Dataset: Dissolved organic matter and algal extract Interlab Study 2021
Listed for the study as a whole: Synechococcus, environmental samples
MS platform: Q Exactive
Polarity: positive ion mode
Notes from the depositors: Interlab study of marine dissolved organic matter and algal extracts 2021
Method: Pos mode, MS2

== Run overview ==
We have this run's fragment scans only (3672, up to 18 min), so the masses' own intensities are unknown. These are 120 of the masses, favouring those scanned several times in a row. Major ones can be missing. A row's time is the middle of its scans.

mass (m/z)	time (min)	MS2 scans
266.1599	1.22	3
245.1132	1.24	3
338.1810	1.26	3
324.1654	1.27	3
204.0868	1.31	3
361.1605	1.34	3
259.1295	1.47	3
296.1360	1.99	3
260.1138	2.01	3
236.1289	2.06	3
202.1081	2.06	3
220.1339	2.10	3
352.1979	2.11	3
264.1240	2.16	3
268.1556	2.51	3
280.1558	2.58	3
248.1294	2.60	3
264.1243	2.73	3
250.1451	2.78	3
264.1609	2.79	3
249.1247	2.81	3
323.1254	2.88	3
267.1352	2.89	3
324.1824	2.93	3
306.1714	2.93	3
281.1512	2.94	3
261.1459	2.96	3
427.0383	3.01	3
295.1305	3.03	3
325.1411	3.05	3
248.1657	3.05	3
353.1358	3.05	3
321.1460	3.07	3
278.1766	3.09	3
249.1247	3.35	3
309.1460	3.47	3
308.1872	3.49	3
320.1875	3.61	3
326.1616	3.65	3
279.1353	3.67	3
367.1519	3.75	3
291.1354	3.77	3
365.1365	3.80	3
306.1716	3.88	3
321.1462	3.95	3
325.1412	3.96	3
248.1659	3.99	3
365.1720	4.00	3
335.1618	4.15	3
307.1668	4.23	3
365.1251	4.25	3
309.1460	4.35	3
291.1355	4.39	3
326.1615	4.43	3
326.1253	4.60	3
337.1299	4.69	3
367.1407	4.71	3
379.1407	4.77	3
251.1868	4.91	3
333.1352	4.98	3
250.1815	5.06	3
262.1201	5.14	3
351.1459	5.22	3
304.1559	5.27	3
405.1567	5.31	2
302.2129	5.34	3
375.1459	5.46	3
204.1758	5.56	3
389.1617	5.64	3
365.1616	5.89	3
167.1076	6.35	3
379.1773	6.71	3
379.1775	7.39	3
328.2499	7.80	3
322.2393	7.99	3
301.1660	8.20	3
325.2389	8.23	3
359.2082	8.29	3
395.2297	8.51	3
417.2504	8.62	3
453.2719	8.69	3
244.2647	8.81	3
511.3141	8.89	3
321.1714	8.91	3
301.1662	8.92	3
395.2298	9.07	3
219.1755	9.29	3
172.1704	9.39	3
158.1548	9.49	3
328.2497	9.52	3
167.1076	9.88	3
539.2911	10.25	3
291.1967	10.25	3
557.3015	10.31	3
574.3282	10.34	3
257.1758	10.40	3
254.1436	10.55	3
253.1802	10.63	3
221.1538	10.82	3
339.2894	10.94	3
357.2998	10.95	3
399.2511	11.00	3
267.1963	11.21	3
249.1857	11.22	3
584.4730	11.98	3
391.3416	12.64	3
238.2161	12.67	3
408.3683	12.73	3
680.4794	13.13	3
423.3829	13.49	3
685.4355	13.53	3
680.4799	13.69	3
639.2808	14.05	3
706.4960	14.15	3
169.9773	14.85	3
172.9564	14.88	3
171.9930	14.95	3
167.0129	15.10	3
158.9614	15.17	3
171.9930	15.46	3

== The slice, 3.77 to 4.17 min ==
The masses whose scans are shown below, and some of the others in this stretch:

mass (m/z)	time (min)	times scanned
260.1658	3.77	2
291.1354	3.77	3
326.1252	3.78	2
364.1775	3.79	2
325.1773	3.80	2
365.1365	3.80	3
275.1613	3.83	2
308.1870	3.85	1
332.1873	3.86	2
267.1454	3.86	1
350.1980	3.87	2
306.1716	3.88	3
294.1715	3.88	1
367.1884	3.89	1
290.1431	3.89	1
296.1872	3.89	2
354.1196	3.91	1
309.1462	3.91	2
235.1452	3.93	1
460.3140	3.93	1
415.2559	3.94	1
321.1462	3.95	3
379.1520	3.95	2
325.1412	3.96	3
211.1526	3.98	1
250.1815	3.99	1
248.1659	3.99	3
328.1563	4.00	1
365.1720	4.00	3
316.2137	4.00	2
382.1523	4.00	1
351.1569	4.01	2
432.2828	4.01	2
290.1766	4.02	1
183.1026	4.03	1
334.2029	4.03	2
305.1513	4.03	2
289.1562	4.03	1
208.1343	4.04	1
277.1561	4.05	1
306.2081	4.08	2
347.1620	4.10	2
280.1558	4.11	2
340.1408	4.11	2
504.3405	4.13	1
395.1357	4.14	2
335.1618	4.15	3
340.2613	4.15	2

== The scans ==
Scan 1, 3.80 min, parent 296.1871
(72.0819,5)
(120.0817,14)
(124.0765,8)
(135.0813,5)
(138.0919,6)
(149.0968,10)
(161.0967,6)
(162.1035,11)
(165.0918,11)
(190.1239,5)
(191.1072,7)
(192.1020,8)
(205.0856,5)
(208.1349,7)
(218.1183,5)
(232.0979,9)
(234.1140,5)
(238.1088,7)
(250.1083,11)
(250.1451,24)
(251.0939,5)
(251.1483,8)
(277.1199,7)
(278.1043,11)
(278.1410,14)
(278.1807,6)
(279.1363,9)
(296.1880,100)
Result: Ion formula C16H26NO4+; adduct and structure open. Estimated probability 0.97.
Peak formulas, by exact mass: 72.0819 C4H10N+; 120.0817 C8H10N+; 124.0765 C7H10NO+; 138.0919 C8H12NO+; 149.0968 C10H13O+; 161.0967 C11H13O+; 165.0918 C10H13O2+; 190.1239 C12H16NO+; 191.1072 C12H15O2+; 192.1020 C11H14NO2+; 208.1349 C12H18NO2+; 218.1183 C13H16NO2+; 234.1140 C13H16NO3+; 238.1088 C12H16NO4+; 250.1451 C14H20NO3+; 296.1880 C16H26NO4+ precursor

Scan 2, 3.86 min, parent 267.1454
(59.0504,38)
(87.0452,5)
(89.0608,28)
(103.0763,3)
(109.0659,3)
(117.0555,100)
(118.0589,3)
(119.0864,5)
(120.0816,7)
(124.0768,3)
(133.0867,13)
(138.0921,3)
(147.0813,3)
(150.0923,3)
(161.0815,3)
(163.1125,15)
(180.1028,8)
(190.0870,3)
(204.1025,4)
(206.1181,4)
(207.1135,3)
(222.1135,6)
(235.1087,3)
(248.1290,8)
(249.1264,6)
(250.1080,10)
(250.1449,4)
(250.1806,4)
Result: Ion C11H23O7+, likely [M+H]+ of C11H22O7; structure open. Estimated probability 0.99. Class: Carboxylic acids and derivatives.
Peak formulas, by exact mass: 59.0504 C3H7O+; 87.0452 C4H7O2+; 89.0608 C4H9O2+; 117.0555 C5H9O3+; 119.0864 C9H11+

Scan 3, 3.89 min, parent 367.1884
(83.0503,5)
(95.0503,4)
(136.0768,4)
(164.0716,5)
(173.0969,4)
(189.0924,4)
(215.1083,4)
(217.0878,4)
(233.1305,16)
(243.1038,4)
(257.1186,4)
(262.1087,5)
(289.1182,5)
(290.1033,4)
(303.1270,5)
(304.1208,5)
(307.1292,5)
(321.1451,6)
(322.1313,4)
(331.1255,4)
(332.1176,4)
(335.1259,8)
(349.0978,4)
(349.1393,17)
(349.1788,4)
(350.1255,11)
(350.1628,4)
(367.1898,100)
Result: Ion formula probably C18H27N2O6+. The call may need more than this one scan. Estimated probability 0.62.
Peak formulas, by exact mass: 83.0503 C5H7O+; 95.0503 C6H7O+; 136.0768 C8H10NO+; 164.0716 C9H10NO2+; 173.0969 C12H13O+; 189.0924 C12H13O2+; 215.1083 C14H15O2+; 217.0878 C13H13O3+; 233.1305 C13H17N2O2+; 243.1038 C15H15O3+; 257.1186 C16H17O3+; 262.1087 C14H16NO4+; 289.1182 C15H17N2O4+; 290.1033 C15H16NO5+; 304.1208 C16H18NO5+; 307.1292 C15H19N2O5+; 321.1451 C16H21N2O5+; 322.1313 C16H20NO6+; 349.1788 C18H25N2O5+; 350.1628 C18H24NO6+; 367.1898 C18H27N2O6+ precursor

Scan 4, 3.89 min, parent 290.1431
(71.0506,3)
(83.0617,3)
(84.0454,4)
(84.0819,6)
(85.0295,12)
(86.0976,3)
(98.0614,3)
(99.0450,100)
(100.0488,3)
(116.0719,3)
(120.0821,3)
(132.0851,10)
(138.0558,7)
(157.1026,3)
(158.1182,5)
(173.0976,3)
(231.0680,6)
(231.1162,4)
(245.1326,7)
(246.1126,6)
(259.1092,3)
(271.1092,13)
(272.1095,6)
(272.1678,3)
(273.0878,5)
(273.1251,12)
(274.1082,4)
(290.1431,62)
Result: Low-mass fragments fit 99.0450 C5H7O2+, 85.0295 C4H5O2+, 84.0819 C5H10N+. Ranked ion formulas (unconfirmed): C13H24NO4S+ 0.46. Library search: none.

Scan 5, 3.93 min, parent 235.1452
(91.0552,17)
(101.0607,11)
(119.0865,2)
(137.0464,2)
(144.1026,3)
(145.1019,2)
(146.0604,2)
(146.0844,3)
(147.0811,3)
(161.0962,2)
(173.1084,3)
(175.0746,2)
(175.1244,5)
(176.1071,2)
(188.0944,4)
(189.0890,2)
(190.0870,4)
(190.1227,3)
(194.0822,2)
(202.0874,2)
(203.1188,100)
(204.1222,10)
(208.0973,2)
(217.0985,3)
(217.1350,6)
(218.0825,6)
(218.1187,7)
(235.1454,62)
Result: Ion formula C13H19N2O2+; adduct and structure open. Estimated probability 0.97.
Peak formulas, by exact mass: 91.0552 C7H7+; 101.0607 C5H9O2+; 175.1244 C11H15N2+; 203.1188 C12H15N2O+; 217.1350 C13H17N2O+; 218.1187 C13H16NO2+; 235.1454 C13H19N2O2+ precursor

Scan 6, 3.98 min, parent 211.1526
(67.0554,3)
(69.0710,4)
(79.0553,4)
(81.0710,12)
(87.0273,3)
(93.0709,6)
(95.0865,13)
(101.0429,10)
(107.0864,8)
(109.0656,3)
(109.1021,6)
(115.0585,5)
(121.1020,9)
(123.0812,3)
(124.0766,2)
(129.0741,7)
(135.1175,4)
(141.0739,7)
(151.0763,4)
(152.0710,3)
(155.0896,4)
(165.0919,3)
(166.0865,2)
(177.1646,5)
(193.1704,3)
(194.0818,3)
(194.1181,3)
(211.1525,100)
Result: Ion formula C13H23S+; adduct and structure open. Estimated probability 0.99.
Peak formulas, by exact mass: 67.0554 C5H7+; 69.0710 C5H9+; 79.0553 C6H7+; 81.0710 C6H9+; 87.0273 C4H7S+; 93.0709 C7H9+; 95.0865 C7H11+; 101.0429 C5H9S+; 107.0864 C8H11+; 109.1021 C8H13+; 115.0585 C6H11S+; 129.0741 C7H13S+; 135.1175 C10H15+; 141.0739 C8H13S+; 155.0896 C9H15S+; 177.1646 C13H21+; 211.1525 C13H23S+ precursor

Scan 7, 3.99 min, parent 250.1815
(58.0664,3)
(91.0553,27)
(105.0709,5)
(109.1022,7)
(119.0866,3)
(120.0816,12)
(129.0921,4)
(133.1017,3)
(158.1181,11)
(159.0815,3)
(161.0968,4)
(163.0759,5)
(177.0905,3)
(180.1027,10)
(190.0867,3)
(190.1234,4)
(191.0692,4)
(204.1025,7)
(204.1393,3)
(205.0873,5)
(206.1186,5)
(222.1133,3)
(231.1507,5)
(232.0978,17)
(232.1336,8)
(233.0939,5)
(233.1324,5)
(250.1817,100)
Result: Ion C15H24NO2+, likely [M+H]+ of C15H23NO2; structure open. Estimated probability 0.95.
Peak formulas, by exact mass: 58.0664 C3H8N+; 91.0553 C7H7+; 105.0709 C8H9+; 109.1022 C8H13+; 119.0866 C9H11+; 120.0816 C8H10N+; 129.0921 C7H13O2+; 158.1181 C8H16NO2+; 161.0968 C11H13O+; 163.0759 C10H11O2+; 180.1027 C10H14NO2+; 190.1234 C12H16NO+; 204.1393 C13H18NO+; 206.1186 C12H16NO2+; 250.1817 C15H24NO2+ precursor

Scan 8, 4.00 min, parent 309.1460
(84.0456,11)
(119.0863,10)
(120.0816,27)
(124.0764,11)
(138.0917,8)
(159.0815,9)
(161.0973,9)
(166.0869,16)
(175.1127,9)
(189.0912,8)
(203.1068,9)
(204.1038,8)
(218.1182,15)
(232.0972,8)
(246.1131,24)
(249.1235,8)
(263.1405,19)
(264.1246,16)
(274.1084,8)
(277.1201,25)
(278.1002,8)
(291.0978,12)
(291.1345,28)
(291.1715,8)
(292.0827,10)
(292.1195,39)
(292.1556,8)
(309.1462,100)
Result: Ion formula C15H21N2O5+; adduct and structure open. Estimated probability 1.00.
Peak formulas, by exact mass: 84.0456 C4H6NO+; 119.0863 C9H11+; 120.0816 C8H10N+; 124.0764 C7H10NO+; 138.0917 C8H12NO+; 159.0815 C11H11O+; 161.0973 C11H13O+; 166.0869 C9H12NO2+; 175.1127 C12H15O+; 189.0912 C12H13O2+; 203.1068 C13H15O2+; 204.1038 C12H14NO2+; 218.1182 C13H16NO2+; 232.0972 C13H14NO3+; 246.1131 C14H16NO3+; 249.1235 C13H17N2O3+; 263.1405 C14H19N2O3+; 264.1246 C14H18NO4+; 274.1084 C15H16NO4+; 277.1201 C14H17N2O4+; 291.1345 C15H19N2O4+; 292.1195 C15H18NO5+; 309.1462 C15H21N2O5+ precursor

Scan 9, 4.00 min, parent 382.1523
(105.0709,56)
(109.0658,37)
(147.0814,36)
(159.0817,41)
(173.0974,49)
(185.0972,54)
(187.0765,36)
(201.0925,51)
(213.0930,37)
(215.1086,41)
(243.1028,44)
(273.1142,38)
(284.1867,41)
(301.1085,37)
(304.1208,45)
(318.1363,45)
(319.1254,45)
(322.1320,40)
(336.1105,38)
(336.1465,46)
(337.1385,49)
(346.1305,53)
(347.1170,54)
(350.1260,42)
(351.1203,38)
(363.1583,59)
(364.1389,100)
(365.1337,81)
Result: Reads as calcium adduct ion (CaC15H29NO6Na+). Estimated probability 0.59.

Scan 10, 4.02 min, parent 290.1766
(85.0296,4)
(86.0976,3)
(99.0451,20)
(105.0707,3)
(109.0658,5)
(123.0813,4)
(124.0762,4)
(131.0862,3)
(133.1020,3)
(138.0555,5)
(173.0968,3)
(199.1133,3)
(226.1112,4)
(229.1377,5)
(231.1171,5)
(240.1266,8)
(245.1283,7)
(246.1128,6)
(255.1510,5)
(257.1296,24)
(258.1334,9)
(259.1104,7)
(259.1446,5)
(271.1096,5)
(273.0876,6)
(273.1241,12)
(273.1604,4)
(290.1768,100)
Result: Ion formula probably C17H24NO3+.

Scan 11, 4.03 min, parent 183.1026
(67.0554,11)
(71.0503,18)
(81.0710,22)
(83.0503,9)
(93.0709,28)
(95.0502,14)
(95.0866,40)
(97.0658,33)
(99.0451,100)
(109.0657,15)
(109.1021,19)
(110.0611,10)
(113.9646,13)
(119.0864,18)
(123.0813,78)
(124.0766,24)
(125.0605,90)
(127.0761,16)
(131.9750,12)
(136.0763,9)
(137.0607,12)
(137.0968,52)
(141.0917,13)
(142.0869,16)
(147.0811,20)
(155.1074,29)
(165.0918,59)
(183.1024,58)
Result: Ion formula C10H15O3+; adduct and structure open. Estimated probability 1.00.
Peak formulas, by exact mass: 67.0554 C5H7+; 71.0503 C4H7O+; 81.0710 C6H9+; 83.0503 C5H7O+; 93.0709 C7H9+; 95.0502 C6H7O+; 95.0866 C7H11+; 97.0658 C6H9O+; 99.0451 C5H7O2+; 109.0657 C7H9O+; 109.1021 C8H13+; 119.0864 C9H11+; 125.0605 C7H9O2+; 127.0761 C7H11O2+; 137.0607 C8H9O2+; 137.0968 C9H13O+; 141.0917 C8H13O2+; 147.0811 C10H11O+; 155.1074 C9H15O2+; 165.0918 C10H13O2+; 183.1024 C10H15O3+ precursor

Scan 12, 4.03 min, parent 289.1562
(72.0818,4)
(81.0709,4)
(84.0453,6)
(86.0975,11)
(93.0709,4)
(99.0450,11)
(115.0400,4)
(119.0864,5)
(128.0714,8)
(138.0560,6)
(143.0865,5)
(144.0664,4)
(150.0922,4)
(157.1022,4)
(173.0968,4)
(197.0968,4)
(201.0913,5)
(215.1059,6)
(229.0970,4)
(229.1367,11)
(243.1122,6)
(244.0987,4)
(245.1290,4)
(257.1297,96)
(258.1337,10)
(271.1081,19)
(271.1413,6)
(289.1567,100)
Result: Ion C16H21N2O3+, likely [M+H]+ of C16H20N2O3; structure open. Estimated probability 0.78.
Peak formulas, by exact mass: 81.0709 C6H9+; 84.0453 C4H6NO+; 86.0975 C5H12N+; 99.0450 C5H7O2+; 119.0864 C9H11+; 128.0714 C6H10NO2+; 138.0560 C7H8NO2+; 143.0865 C11H11+; 150.0922 C9H12NO+; 157.1022 C12H13+; 173.0968 C12H13O+; 197.0968 C14H13O+; 201.0913 C13H13O2+; 245.1290 C14H17N2O2+; 257.1297 C15H17N2O2+; 289.1567 C16H21N2O3+ precursor

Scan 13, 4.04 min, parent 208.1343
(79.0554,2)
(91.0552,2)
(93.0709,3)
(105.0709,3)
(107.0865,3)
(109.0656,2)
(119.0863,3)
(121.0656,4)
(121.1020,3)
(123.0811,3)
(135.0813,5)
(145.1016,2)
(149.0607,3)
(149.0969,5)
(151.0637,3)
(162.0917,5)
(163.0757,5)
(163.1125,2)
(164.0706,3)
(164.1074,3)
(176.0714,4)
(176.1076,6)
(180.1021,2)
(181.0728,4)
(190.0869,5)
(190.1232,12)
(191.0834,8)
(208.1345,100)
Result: Ion formula C12H18NO2+; adduct and structure open. Estimated probability 0.98.
Peak formulas, by exact mass: 79.0554 C6H7+; 91.0552 C7H7+; 93.0709 C7H9+; 105.0709 C8H9+; 107.0865 C8H11+; 109.0656 C7H9O+; 119.0863 C9H11+; 121.0656 C8H9O+; 145.1016 C11H13+; 149.0607 C9H9O2+; 149.0969 C10H13O+; 151.0637 C8H9NO2+•; 162.0917 C10H12NO+; 163.0757 C10H11O2+; 163.1125 C11H15O+; 164.0706 C9H10NO2+; 164.1074 C10H14NO+; 176.1076 C11H14NO+; 180.1021 C10H14NO2+; 190.1232 C12H16NO+; 208.1345 C12H18NO2+ precursor

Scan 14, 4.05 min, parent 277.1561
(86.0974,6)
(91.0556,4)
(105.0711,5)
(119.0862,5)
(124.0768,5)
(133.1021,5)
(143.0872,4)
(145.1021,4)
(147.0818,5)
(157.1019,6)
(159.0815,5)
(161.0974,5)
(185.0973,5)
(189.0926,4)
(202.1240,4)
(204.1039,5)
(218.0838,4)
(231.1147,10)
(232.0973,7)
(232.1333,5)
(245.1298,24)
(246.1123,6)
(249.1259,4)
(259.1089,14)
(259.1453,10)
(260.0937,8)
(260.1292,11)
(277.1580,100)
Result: Ion formula probably C15H21N2O3+. Estimated probability 0.72.
Peak formulas, by exact mass: 86.0974 C5H12N+; 91.0556 C7H7+; 105.0711 C8H9+; 119.0862 C9H11+; 124.0768 C7H10NO+; 143.0872 C11H11+; 145.1021 C11H13+; 147.0818 C10H11O+; 157.1019 C12H13+; 159.0815 C11H11O+; 161.0974 C11H13O+; 185.0973 C13H13O+; 189.0926 C12H13O2+; 202.1240 C13H16NO+; 204.1039 C12H14NO2+; 218.0838 C12H12NO3+; 231.1147 C13H15N2O2+; 232.0973 C13H14NO3+; 232.1333 C14H18NO2+; 245.1298 C14H17N2O2+; 249.1259 C13H17N2O3+; 259.1453 C15H19N2O2+; 260.1292 C15H18NO3+; 277.1580 C15H21N2O3+ precursor

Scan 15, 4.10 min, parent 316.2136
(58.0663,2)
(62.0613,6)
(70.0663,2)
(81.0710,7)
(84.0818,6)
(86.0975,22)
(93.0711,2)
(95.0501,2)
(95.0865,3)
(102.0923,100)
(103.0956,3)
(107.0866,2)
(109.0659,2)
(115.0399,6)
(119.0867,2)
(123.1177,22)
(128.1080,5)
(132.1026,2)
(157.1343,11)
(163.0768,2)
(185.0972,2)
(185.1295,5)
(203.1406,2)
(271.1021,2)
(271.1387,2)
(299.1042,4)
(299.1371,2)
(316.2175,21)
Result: Ion C16H30NO5+, likely [M+H]+ of C16H29NO5; structure open. Estimated probability 0.93. Class: Fatty Acyls.
Peak formulas, by exact mass: 62.0613 C2H8NO+; 81.0710 C6H9+; 84.0818 C5H10N+; 86.0975 C5H12N+; 102.0923 C5H12NO+; 115.0399 C5H7O3+; 123.1177 C9H15+; 128.1080 C7H14NO+; 316.2175 C16H30NO5+ precursor
Chance of each structure for C16H29NO5 [M+H]+: 0.10 COC(=O)CCC(=O)OCCN1C(C)(C)CC(O)CC1(C)C; 0.04 CC1(C)CC(OC(=O)CCCC(=O)O)CC(C)(C)N1CCO (in silico); 0.04 COC(=O)CCC(=O)OC1CC(C)(C)N(CCO)C(C)(C)C1 (in silico); 0.82 none of these

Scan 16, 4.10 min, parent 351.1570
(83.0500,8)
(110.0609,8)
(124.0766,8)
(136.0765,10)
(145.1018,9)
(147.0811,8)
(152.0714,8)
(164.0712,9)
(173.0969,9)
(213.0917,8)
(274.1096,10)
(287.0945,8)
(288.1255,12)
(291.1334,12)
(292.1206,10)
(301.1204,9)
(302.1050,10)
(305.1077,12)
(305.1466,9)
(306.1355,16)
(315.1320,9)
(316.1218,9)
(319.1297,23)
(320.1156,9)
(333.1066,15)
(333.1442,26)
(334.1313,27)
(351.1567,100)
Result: Ion formula probably C17H23N2O6+. Estimated probability 0.82.
Peak formulas, by exact mass: 83.0500 C5H7O+; 110.0609 C6H8NO+; 124.0766 C7H10NO+; 136.0765 C8H10NO+; 145.1018 C11H13+; 147.0811 C10H11O+; 152.0714 C8H10NO2+; 164.0712 C9H10NO2+; 173.0969 C12H13O+; 213.0917 C14H13O2+; 274.1096 C15H16NO4+; 287.0945 C16H15O5+; 288.1255 C16H18NO4+; 292.1206 C15H18NO5+; 301.1204 C16H17N2O4+; 302.1050 C16H16NO5+; 306.1355 C16H20NO5+; 316.1218 C17H18NO5+; 319.1297 C16H19N2O5+; 320.1156 C16H18NO6+; 334.1313 C17H20NO6+; 351.1567 C17H23N2O6+ precursor

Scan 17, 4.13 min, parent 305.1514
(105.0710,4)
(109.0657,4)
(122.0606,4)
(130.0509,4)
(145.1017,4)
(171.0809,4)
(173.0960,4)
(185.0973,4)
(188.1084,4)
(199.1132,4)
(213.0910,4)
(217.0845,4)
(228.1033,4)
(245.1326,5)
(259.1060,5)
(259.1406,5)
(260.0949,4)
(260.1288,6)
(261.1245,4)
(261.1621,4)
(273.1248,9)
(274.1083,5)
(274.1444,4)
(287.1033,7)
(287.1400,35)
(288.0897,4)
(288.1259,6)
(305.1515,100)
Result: Ion C16H21N2O4+, likely [M+H]+ of C16H20N2O4; structure open. Estimated probability 0.71.
Peak formulas, by exact mass: 105.0710 C8H9+; 109.0657 C7H9O+; 122.0606 C7H8NO+; 130.0509 C5H8NO3+; 145.1017 C11H13+; 171.0809 C12H11O+; 185.0973 C13H13O+; 188.1084 C12H14NO+; 199.1132 C14H15O+; 213.0910 C14H13O2+; 228.1033 C14H14NO2+; 260.0949 C14H14NO4+; 260.1288 C15H18NO3+; 261.1245 C14H17N2O3+; 261.1621 C15H21N2O2+; 273.1248 C15H17N2O3+; 274.1083 C15H16NO4+; 287.1400 C16H19N2O3+; 288.1259 C16H18NO4+; 305.1515 C16H21N2O4+ precursor

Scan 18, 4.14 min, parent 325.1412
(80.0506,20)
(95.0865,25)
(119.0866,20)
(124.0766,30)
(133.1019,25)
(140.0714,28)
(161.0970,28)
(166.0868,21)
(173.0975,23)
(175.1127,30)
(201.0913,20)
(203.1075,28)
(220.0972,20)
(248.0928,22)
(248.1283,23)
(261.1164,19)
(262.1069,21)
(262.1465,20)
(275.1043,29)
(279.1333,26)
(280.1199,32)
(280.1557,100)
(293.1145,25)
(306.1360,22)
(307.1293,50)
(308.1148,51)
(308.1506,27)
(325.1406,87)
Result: Ion C15H21N2O6+, likely [M+H]+ of C15H20N2O6; structure open. A better scan would help confirm this. Estimated probability 0.76.
Peak formulas, by exact mass: 80.0506 C5H6N+; 95.0865 C7H11+; 119.0866 C9H11+; 124.0766 C7H10NO+; 140.0714 C7H10NO2+; 161.0970 C11H13O+; 166.0868 C9H12NO2+; 173.0975 C12H13O+; 175.1127 C12H15O+; 201.0913 C13H13O2+; 203.1075 C13H15O2+; 220.0972 C12H14NO3+; 248.0928 C13H14NO4+; 248.1283 C14H18NO3+; 275.1043 C14H15N2O4+; 280.1199 C14H18NO5+; 293.1145 C14H17N2O5+; 307.1293 C15H19N2O5+; 308.1148 C15H18NO6+; 325.1406 C15H21N2O6+ precursor

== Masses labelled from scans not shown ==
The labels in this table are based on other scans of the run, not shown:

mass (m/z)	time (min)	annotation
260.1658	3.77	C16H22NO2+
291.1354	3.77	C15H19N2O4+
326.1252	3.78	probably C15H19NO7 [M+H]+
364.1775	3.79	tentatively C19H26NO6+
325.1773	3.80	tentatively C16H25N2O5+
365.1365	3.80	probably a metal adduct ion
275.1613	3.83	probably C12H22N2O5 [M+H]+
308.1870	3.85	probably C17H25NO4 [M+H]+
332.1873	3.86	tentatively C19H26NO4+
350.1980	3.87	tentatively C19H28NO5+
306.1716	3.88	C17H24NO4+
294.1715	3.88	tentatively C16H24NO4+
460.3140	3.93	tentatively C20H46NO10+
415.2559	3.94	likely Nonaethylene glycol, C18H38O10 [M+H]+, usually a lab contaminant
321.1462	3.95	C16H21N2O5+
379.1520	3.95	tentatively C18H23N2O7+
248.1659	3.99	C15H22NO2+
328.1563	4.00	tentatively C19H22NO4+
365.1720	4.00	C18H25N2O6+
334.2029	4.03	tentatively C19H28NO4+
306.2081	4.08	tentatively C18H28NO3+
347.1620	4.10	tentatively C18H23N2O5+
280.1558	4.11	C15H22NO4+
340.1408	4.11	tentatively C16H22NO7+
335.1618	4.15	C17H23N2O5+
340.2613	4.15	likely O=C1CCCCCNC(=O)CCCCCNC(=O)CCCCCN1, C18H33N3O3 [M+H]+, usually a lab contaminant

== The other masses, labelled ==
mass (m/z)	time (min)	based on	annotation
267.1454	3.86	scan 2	probably C11H22O7 [M+H]+
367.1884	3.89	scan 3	tentatively C18H27N2O6+
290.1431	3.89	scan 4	unassigned
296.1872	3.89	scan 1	C16H26NO4+
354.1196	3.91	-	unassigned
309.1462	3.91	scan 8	C15H21N2O5+
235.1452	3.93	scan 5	C13H19N2O2+
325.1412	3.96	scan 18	probably C15H20N2O6 [M+H]+
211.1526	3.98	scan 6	C13H23S+
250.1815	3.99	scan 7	probably C15H23NO2 [M+H]+
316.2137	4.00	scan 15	probably C16H29NO5 [M+H]+
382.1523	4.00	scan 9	probably a calcium adduct ion
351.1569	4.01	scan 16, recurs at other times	tentatively C17H23N2O6+ (perhaps background, or a peak's tail)
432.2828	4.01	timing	probably [M+NH4]+ of the molecule that gives 415.2559 (likely Nonaethylene glycol), usually a lab contaminant
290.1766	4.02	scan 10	tentatively C17H24NO3+
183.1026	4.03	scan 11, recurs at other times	C10H15O3+ (perhaps background, or a peak's tail)
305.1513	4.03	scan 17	probably C16H20N2O4 [M+H]+
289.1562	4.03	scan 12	probably C16H20N2O3 [M+H]+
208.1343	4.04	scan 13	C12H18NO2+
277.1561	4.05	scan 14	tentatively C15H21N2O3+
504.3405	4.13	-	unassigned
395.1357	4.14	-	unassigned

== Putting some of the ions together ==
- At 3.94 min, 2 masses probably come from one molecule, likely Nonaethylene glycol (C18H38O10), usually a lab contaminant: 415.2559 [M+H]+ and 432.2828 [M+NH4]+.